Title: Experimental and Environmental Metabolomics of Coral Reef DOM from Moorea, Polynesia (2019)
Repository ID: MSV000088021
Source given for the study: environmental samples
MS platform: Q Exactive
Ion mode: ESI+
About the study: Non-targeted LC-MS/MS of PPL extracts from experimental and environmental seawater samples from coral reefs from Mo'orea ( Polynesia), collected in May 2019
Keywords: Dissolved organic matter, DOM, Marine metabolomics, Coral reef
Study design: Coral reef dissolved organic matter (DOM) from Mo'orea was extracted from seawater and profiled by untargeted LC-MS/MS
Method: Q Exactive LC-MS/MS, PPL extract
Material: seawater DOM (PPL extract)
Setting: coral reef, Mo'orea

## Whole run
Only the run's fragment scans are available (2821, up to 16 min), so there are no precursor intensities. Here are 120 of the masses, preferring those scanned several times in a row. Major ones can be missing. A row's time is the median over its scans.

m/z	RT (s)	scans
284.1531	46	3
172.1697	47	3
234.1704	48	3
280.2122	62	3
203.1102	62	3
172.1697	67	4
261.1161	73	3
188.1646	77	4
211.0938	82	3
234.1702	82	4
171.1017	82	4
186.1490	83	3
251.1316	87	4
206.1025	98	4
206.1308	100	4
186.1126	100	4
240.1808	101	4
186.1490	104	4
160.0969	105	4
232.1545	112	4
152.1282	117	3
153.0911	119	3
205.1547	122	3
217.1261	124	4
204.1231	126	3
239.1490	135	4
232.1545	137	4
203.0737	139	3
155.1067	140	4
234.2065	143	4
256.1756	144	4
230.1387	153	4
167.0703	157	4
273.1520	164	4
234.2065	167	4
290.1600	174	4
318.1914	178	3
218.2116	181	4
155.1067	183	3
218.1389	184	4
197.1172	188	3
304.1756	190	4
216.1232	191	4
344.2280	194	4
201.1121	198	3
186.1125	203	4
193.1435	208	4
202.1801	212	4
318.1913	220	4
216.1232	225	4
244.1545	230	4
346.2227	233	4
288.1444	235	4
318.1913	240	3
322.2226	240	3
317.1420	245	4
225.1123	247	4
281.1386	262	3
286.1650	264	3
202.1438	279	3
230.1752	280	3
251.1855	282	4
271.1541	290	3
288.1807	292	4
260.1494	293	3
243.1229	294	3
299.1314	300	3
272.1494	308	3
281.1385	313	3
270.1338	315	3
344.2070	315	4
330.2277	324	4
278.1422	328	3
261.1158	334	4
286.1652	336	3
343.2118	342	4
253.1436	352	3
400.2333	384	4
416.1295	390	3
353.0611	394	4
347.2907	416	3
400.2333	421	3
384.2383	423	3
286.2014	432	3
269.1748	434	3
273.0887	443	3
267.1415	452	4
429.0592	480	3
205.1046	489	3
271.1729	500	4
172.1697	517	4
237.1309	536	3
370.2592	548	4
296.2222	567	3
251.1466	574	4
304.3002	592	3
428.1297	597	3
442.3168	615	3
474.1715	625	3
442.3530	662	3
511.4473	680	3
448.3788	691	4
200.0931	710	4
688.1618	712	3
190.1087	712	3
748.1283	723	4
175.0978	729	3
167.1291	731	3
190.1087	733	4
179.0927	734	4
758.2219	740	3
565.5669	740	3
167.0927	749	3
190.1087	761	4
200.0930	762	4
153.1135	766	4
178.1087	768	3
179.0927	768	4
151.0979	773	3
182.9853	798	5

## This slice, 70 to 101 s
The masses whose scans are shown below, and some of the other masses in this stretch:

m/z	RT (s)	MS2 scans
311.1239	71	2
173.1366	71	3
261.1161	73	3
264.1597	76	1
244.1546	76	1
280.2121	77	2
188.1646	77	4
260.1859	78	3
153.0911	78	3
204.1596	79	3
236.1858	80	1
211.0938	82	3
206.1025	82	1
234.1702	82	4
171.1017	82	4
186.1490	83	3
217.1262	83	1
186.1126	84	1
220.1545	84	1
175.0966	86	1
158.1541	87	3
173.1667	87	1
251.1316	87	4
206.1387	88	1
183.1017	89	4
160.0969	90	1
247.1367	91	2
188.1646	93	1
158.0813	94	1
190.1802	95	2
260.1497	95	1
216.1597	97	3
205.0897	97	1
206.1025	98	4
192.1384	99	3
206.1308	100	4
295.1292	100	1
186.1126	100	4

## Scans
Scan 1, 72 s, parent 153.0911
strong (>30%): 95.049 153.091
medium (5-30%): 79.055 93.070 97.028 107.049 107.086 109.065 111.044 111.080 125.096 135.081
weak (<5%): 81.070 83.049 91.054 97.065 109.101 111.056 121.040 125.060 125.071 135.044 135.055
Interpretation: The ion is C9H13O2+. Confidence 1.00.
Fragment ions: m/z 79.055 C6H7+ loss of C3H6O2 | m/z 81.070 C6H9+ loss of C3H4O2 | m/z 93.070 C7H9+ loss of C2H4O2 | m/z 95.049 C6H7O+ loss of C3H6O | m/z 97.028 C5H5O2+ loss of C4H8 | m/z 107.049 C7H7O+ loss of C2H6O | m/z 107.086 C8H11+ loss of CH2O2 | m/z 109.065 C7H9O+ loss of C2H4O | m/z 111.044 C6H7O2+ loss of C3H6 | m/z 111.080 C7H11O+ loss of C2H2O | m/z 125.096 C8H13O+ loss of CO | m/z 153.091 C9H13O2+ precursor

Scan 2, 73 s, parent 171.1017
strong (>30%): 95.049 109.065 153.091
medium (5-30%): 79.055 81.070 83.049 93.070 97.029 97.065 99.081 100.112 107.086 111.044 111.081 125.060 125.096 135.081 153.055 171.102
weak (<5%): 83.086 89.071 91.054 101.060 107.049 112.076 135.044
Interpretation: The ion is C9H15O3+. Confidence 1.00.
Fragment ions: m/z 79.055 C6H7+ loss of C3H8O3 | m/z 81.070 C6H9+ loss of C3H6O3 | m/z 83.049 C5H7O+ loss of C4H8O2 | m/z 93.070 C7H9+ loss of C2H6O3 | m/z 95.049 C6H7O+ loss of C3H8O2 | m/z 97.029 C5H5O2+ loss of C4H10O | m/z 97.065 C6H9O+ loss of C3H6O2 | m/z 99.081 C6H11O+ loss of C3H4O2 | m/z 107.086 C8H11+ loss of CH2O2 + H2O | m/z 109.065 C7H9O+ loss of C2H6O2 | m/z 111.044 C6H7O2+ loss of C3H8O | m/z 111.081 C7H11O+ loss of C2H4O2 | m/z 125.060 C7H9O2+ loss of C2H6O | m/z 125.096 C8H13O+ loss of CH2O2 | m/z 153.091 C9H13O2+ loss of H2O | m/z 171.102 C9H15O3+ precursor
Structure candidates for C9H14O3 [M+H]+, most likely first: nonane-2,5,8-trione, CC(=O)CCC(=O)CCC(C)=O, p=11% | not listed, p=89%

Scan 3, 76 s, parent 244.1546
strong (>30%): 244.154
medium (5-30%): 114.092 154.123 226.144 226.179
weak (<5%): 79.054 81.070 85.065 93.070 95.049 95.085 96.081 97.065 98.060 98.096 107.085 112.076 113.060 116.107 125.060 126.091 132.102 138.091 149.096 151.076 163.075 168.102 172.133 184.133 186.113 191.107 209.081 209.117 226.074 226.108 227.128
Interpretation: The ion is C12H22NO4+. Confidence 0.94.
Fragment ions: m/z 79.054 C6H7+ | m/z 81.070 C6H9+ | m/z 85.065 C5H9O+ | m/z 93.070 C7H9+ | m/z 95.049 C6H7O+ | m/z 95.085 C7H11+ | m/z 96.081 C6H10N+ | m/z 97.065 C6H9O+ | m/z 98.060 C5H8NO+ | m/z 98.096 C6H12N+ | m/z 107.085 C8H11+ | m/z 112.076 C6H10NO+ | m/z 113.060 C6H9O2+ | m/z 114.092 C6H12NO+ | m/z 116.107 C6H14NO+ | m/z 125.060 C7H9O2+ | m/z 126.091 C7H12NO+ | m/z 132.102 C6H14NO2+ | m/z 138.091 C8H12NO+ | m/z 151.076 C9H11O2+ | m/z 154.123 C9H16NO+ loss of C3H6O3 | m/z 163.075 C10H11O2+ | m/z 168.102 C9H14NO2+ loss of C3H8O2 | m/z 172.133 C9H18NO2+ loss of C3H4O2 | m/z 184.133 C10H18NO2+ loss of C2H4O2 | m/z 186.113 C9H16NO3+ loss of C3H6O | m/z 191.107 C12H15O2+ loss of 2 H2O + NH3 | m/z 209.117 C12H17O3+ loss of H2O + NH3 | m/z 226.144 C12H20NO3+ loss of H2O | m/z 227.128 C12H19O4+ loss of NH3 | m/z 244.154 C12H22NO4+ precursor

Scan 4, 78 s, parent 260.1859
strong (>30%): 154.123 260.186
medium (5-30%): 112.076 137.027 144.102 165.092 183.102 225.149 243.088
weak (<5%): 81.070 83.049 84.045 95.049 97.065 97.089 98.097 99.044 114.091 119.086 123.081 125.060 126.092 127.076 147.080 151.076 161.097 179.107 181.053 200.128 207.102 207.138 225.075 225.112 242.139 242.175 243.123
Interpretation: The ion is C13H26NO4+. Confidence 0.91.
Fragment ions: m/z 83.049 C5H7O+ | m/z 99.044 C5H7O2+ | m/z 112.076 C6H10NO+ | m/z 126.092 C7H12NO+ | m/z 144.102 C7H14NO2+ | m/z 154.123 C9H16NO+ | m/z 165.092 C10H13O2+ | m/z 183.102 C10H15O3+ | m/z 225.149 C13H21O3+ loss of H2O + NH3 | m/z 260.186 C13H26NO4+ precursor

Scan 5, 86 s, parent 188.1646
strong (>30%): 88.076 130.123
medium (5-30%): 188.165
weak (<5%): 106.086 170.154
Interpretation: The ion is C10H22NO2+. Confidence 1.00.
Fragment ions: m/z 88.076 C4H10NO+ | m/z 130.123 C7H16NO+ loss of C3H6O | m/z 188.165 C10H22NO2+ precursor

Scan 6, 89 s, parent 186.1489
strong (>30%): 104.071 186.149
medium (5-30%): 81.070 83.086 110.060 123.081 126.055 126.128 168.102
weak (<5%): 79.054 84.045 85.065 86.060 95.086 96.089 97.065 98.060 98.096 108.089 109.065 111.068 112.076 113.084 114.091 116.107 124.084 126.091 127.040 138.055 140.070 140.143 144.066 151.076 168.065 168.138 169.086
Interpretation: Ion C10H20NO2+, likely [M+H]+ of C10H19NO2; structure open. Confidence 0.94.
Fragment ions: m/z 79.054 C6H7+ | m/z 81.070 C6H9+ | m/z 83.086 C6H11+ | m/z 86.060 C4H8NO+ | m/z 95.086 C7H11+ loss of C3H9NO2 | m/z 97.065 C6H9O+ loss of C4H11NO | m/z 98.060 C5H8NO+ loss of C5H12O | m/z 98.096 C6H12N+ loss of C4H8O2 | m/z 104.071 C4H10NO2+ loss of C6H10 | m/z 109.065 C7H9O+ | m/z 114.091 C6H12NO+ loss of C4H8O | m/z 126.091 C7H12NO+ loss of C3H8O | m/z 126.128 C8H16N+ loss of C2H4O2 | m/z 140.143 C9H18N+ loss of CH2O2 | m/z 168.138 C10H18NO+ loss of H2O | m/z 186.149 C10H20NO2+ precursor

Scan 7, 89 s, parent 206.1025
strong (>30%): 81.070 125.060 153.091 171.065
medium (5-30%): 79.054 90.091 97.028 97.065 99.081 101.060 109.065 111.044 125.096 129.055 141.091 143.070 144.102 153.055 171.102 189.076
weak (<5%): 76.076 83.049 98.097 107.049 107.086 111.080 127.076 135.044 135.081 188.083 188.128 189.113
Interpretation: The ion is C8H16NO5+. Confidence 1.00.
Fragment ions: m/z 79.054 C6H7+ | m/z 81.070 C6H9+ | m/z 97.028 C5H5O2+ | m/z 97.065 C6H9O+ | m/z 99.081 C6H11O+ | m/z 101.060 C5H9O2+ | m/z 109.065 C7H9O+ | m/z 111.044 C6H7O2+ | m/z 125.060 C7H9O2+ | m/z 129.055 C6H9O3+ loss of C2H7NO2 | m/z 135.044 C8H7O2+ | m/z 143.070 C7H11O3+ loss of CH5NO2 | m/z 153.055 C8H9O3+ loss of 2 H2O + NH3 | m/z 171.065 C8H11O4+ loss of H2O + NH3 | m/z 189.076 C8H13O5+ loss of NH3

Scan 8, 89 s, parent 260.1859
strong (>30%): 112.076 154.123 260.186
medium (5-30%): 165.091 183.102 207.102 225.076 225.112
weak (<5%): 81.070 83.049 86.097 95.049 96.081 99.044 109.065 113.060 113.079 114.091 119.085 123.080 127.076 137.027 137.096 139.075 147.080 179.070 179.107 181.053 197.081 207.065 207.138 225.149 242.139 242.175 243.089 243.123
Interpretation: The ion is C13H26NO4+. Confidence 0.91.
Fragment ions: m/z 86.097 C5H12N+ | m/z 99.044 C5H7O2+ | m/z 112.076 C6H10NO+ | m/z 114.091 C6H12NO+ | m/z 119.085 C9H11+ | m/z 154.123 C9H16NO+ | m/z 165.091 C10H13O2+ | m/z 179.107 C11H15O2+ | m/z 183.102 C10H15O3+ | m/z 225.149 C13H21O3+ loss of H2O + NH3 | m/z 242.175 C13H24NO3+ loss of H2O | m/z 260.186 C13H26NO4+ precursor

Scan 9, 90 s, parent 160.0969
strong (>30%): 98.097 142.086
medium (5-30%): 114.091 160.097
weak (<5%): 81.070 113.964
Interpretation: Ion C7H14NO3+, likely [M+H]+ of C7H13NO3; structure open. Confidence 0.93.
Fragment ions: m/z 98.097 C6H12N+ loss of CH2O3 | m/z 114.091 C6H12NO+ loss of CH2O2 | m/z 142.086 C7H12NO2+ loss of H2O | m/z 160.097 C7H14NO3+ precursor
Structure candidates for C7H13NO3 [M+H]+, most likely first: 7-amino-3-oxoheptanoic acid, NCCCCC(=O)CC(=O)O, p=10% | not listed, p=90%

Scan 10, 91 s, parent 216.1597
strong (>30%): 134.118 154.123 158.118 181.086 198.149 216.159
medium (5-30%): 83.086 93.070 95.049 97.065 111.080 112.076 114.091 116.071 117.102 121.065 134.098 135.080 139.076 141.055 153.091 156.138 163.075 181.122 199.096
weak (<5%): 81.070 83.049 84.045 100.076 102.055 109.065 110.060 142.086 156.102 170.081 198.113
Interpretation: The ion is C11H22NO3+. Confidence 0.99.
Fragment ions: m/z 81.070 C6H9+ | m/z 83.049 C5H7O+ | m/z 83.086 C6H11+ | m/z 84.045 C4H6NO+ | m/z 93.070 C7H9+ | m/z 95.049 C6H7O+ | m/z 97.065 C6H9O+ | m/z 100.076 C5H10NO+ | m/z 102.055 C4H8NO2+ | m/z 109.065 C7H9O+ | m/z 110.060 C6H8NO+ | m/z 111.080 C7H11O+ | m/z 112.076 C6H10NO+ | m/z 114.091 C6H12NO+ | m/z 116.071 C5H10NO2+ | m/z 121.065 C8H9O+ | m/z 134.118 C6H16NO2+ loss of C5H6O | m/z 139.076 C8H11O2+ | m/z 142.086 C7H12NO2+ loss of C4H10O | m/z 153.091 C9H13O2+ | m/z 154.123 C9H16NO+ loss of C2H6O2 | m/z 156.102 C8H14NO2+ loss of C3H8O | m/z 156.138 C9H18NO+ loss of C2H4O2 | m/z 158.118 C8H16NO2+ loss of C3H6O | m/z 181.122 C11H17O2+ loss of H2O + NH3 | m/z 198.149 C11H20NO2+ loss of H2O | m/z 216.159 C11H22NO3+ precursor

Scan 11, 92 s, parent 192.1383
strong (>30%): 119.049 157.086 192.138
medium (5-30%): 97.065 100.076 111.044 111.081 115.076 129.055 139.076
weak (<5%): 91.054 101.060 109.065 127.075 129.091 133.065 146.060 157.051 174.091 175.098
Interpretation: The ion is C12H18NO+. Confidence 1.00. Likely class: Benzene and substituted derivatives.
Fragment ions: m/z 97.065 C6H9O+ loss of C6H9N | m/z 100.076 C5H10NO+ loss of C7H8 | m/z 111.081 C7H11O+ loss of C5H7N | m/z 119.049 C8H7O+ loss of C4H11N | m/z 133.065 C9H9O+ loss of C3H9N | m/z 192.138 C12H18NO+ precursor

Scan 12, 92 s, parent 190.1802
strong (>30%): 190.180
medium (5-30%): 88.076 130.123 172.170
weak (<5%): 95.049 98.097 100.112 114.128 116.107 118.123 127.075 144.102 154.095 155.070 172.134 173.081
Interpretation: Ion C10H24NO2+, likely [M+H]+ of C10H23NO2; structure open. Confidence 0.86.
Fragment ions: m/z 88.076 C4H10NO+ | m/z 116.107 C6H14NO+ loss of C4H10O | m/z 118.123 C6H16NO+ loss of C4H8O | m/z 130.123 C7H16NO+ loss of C3H8O | m/z 172.170 C10H22NO+ loss of H2O | m/z 190.180 C10H24NO2+ precursor

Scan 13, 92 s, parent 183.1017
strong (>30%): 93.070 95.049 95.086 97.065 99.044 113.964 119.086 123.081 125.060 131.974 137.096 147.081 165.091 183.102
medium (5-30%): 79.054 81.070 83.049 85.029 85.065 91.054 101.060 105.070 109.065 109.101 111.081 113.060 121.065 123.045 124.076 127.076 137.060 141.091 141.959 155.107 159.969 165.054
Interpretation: The ion is C10H15O3+. Confidence 1.00.
Fragment ions: m/z 79.054 C6H7+ | m/z 81.070 C6H9+ | m/z 83.049 C5H7O+ | m/z 85.029 C4H5O2+ loss of C6H10O | m/z 85.065 C5H9O+ loss of C5H6O2 | m/z 91.054 C7H7+ loss of C3H8O3 | m/z 93.070 C7H9+ loss of C3H6O3 | m/z 95.049 C6H7O+ loss of C4H8O2 | m/z 95.086 C7H11+ loss of C3H4O3 | m/z 97.065 C6H9O+ loss of C4H6O2 | m/z 99.044 C5H7O2+ loss of C5H8O | m/z 101.060 C5H9O2+ loss of C5H6O | m/z 105.070 C8H9+ loss of C2H6O3 | m/z 109.065 C7H9O+ loss of C3H6O2 | m/z 109.101 C8H13+ loss of C2H2O3 | m/z 111.081 C7H11O+ loss of C3H4O2 | m/z 113.060 C6H9O2+ loss of C4H6O | m/z 119.086 C9H11+ loss of CH2O2 + H2O | m/z 121.065 C8H9O+ loss of C2H6O2 | m/z 123.045 C7H7O2+ loss of C3H8O | m/z 125.060 C7H9O2+ loss of C3H6O | m/z 127.076 C7H11O2+ loss of C3H4O | m/z 137.060 C8H9O2+ loss of C2H6O | m/z 137.096 C9H13O+ loss of CH2O2 | m/z 141.091 C8H13O2+ loss of C2H2O | m/z 147.081 C10H11O+ loss of 2 H2O | m/z 155.107 C9H15O2+ loss of CO | m/z 165.091 C10H13O2+ loss of H2O | m/z 183.102 C10H15O3+ precursor

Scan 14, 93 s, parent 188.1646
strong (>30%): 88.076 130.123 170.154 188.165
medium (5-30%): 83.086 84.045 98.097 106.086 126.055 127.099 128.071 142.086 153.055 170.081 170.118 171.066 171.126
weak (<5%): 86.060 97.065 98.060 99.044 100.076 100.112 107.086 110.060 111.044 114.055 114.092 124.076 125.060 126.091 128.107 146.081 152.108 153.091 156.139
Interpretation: Ion C10H22NO2+, likely [M+H]+ of C10H21NO2; structure open. Confidence 0.87.
Fragment ions: m/z 83.086 C6H11+ | m/z 84.045 C4H6NO+ | m/z 86.060 C4H8NO+ | m/z 88.076 C4H10NO+ | m/z 97.065 C6H9O+ | m/z 98.060 C5H8NO+ | m/z 98.097 C6H12N+ loss of C4H10O2 | m/z 100.076 C5H10NO+ loss of C5H12O | m/z 100.112 C6H14N+ loss of C4H8O2 | m/z 106.086 C4H12NO2+ loss of C6H10 | m/z 107.086 C8H11+ | m/z 114.092 C6H12NO+ loss of C4H10O | m/z 126.091 C7H12NO+ | m/z 128.107 C7H14NO+ loss of C3H8O | m/z 130.123 C7H16NO+ loss of C3H6O | m/z 156.139 C9H18NO+ loss of CH4O | m/z 170.154 C10H20NO+ loss of H2O | m/z 188.165 C10H22NO2+ precursor

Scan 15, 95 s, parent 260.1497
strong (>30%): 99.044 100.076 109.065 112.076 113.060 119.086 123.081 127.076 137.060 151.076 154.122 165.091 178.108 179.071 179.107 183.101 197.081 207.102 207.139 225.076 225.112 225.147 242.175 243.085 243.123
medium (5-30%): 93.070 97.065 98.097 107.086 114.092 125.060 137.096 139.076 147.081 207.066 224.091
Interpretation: Best ion formula, uncertain: C12H22NO5+. Confidence 0.54.
Fragment ions: m/z 93.070 C7H9+ | m/z 97.065 C6H9O+ | m/z 98.097 C6H12N+ | m/z 99.044 C5H7O2+ | m/z 100.076 C5H10NO+ | m/z 107.086 C8H11+ | m/z 109.065 C7H9O+ | m/z 112.076 C6H10NO+ | m/z 113.060 C6H9O2+ | m/z 114.092 C6H12NO+ | m/z 119.086 C9H11+ | m/z 125.060 C7H9O2+ | m/z 127.076 C7H11O2+ | m/z 137.060 C8H9O2+ | m/z 137.096 C9H13O+ | m/z 139.076 C8H11O2+ | m/z 147.081 C10H11O+ | m/z 151.076 C9H11O2+ | m/z 154.122 C9H16NO+ | m/z 165.091 C10H13O2+ | m/z 178.108 C7H16NO4+ loss of C5H6O | m/z 179.071 C10H11O3+ | m/z 179.107 C11H15O2+ | m/z 183.101 C10H15O3+ loss of C2H7NO2 | m/z 197.081 C10H13O4+ | m/z 207.102 C12H15O3+ loss of 2 H2O + NH3 | m/z 225.112 C12H17O4+ loss of H2O + NH3 | m/z 243.123 C12H19O5+ loss of NH3

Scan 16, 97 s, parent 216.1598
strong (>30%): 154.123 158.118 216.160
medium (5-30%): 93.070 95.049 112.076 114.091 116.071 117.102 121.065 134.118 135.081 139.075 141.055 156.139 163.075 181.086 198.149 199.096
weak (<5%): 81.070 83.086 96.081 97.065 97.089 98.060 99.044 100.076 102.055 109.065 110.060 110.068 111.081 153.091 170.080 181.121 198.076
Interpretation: The ion is C11H22NO3+. Confidence 0.99.
Fragment ions: m/z 93.070 C7H9+ | m/z 95.049 C6H7O+ | m/z 112.076 C6H10NO+ | m/z 114.091 C6H12NO+ | m/z 116.071 C5H10NO2+ | m/z 121.065 C8H9O+ | m/z 134.118 C6H16NO2+ loss of C5H6O | m/z 139.075 C8H11O2+ | m/z 153.091 C9H13O2+ | m/z 154.123 C9H16NO+ loss of C2H6O2 | m/z 156.139 C9H18NO+ loss of C2H4O2 | m/z 158.118 C8H16NO2+ loss of C3H6O | m/z 198.149 C11H20NO2+ loss of H2O | m/z 216.160 C11H22NO3+ precursor

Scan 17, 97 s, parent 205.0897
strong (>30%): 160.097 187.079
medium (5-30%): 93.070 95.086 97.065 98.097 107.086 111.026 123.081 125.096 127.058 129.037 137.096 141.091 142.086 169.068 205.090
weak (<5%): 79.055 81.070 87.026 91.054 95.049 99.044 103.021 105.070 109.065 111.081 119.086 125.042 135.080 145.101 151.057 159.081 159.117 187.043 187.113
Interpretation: Best ion formula, uncertain: C9H17O3S+. This scan alone may not settle the call. Confidence 0.88.
Fragment ions: m/z 81.070 C6H9+ | m/z 93.070 C7H9+ | m/z 95.086 C7H11+ | m/z 97.065 C6H9O+ | m/z 107.086 C8H11+ | m/z 111.026 C6H7S+ | m/z 119.086 C9H11+ | m/z 125.096 C8H13O+ loss of CH4O2S | m/z 127.058 C7H11S+ loss of C2H6O3 | m/z 129.037 C6H9OS+ loss of C3H8O2 | m/z 137.096 C9H13O+ | m/z 141.091 C8H13O2+ loss of CH4OS | m/z 169.068 C9H13OS+ loss of 2 H2O | m/z 187.079 C9H15O2S+ loss of H2O | m/z 205.090 C9H17O3S+ precursor

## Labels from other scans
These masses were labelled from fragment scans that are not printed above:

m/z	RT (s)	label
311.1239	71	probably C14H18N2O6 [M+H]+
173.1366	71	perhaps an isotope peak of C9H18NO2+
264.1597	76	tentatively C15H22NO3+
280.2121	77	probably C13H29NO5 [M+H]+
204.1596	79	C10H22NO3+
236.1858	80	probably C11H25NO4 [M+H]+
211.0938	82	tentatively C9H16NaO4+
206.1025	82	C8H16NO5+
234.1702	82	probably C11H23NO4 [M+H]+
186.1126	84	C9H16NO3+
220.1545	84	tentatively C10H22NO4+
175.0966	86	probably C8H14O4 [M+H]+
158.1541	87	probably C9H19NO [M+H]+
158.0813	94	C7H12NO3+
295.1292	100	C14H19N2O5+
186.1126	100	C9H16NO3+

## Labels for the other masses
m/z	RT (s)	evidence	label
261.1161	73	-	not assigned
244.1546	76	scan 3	C12H22NO4+
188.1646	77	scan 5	C10H22NO2+
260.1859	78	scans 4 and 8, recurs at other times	C13H26NO4+ (perhaps background, or a peak's tail)
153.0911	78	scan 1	C9H13O2+
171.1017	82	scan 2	C9H15O3+
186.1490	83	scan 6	probably C10H19NO2 [M+H]+
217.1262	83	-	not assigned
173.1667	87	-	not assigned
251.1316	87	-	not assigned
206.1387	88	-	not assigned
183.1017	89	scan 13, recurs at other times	C10H15O3+ (perhaps background, or a peak's tail)
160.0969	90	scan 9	probably C7H13NO3 [M+H]+
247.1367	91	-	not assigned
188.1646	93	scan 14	probably C10H21NO2 [M+H]+
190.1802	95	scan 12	probably C10H23NO2 [M+H]+
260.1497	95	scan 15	tentatively C12H22NO5+
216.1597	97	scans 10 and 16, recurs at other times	C11H22NO3+ (perhaps background, or a peak's tail)
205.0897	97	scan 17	tentatively C9H17O3S+
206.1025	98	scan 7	C8H16NO5+
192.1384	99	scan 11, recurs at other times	C12H18NO+ (perhaps background, or a peak's tail)
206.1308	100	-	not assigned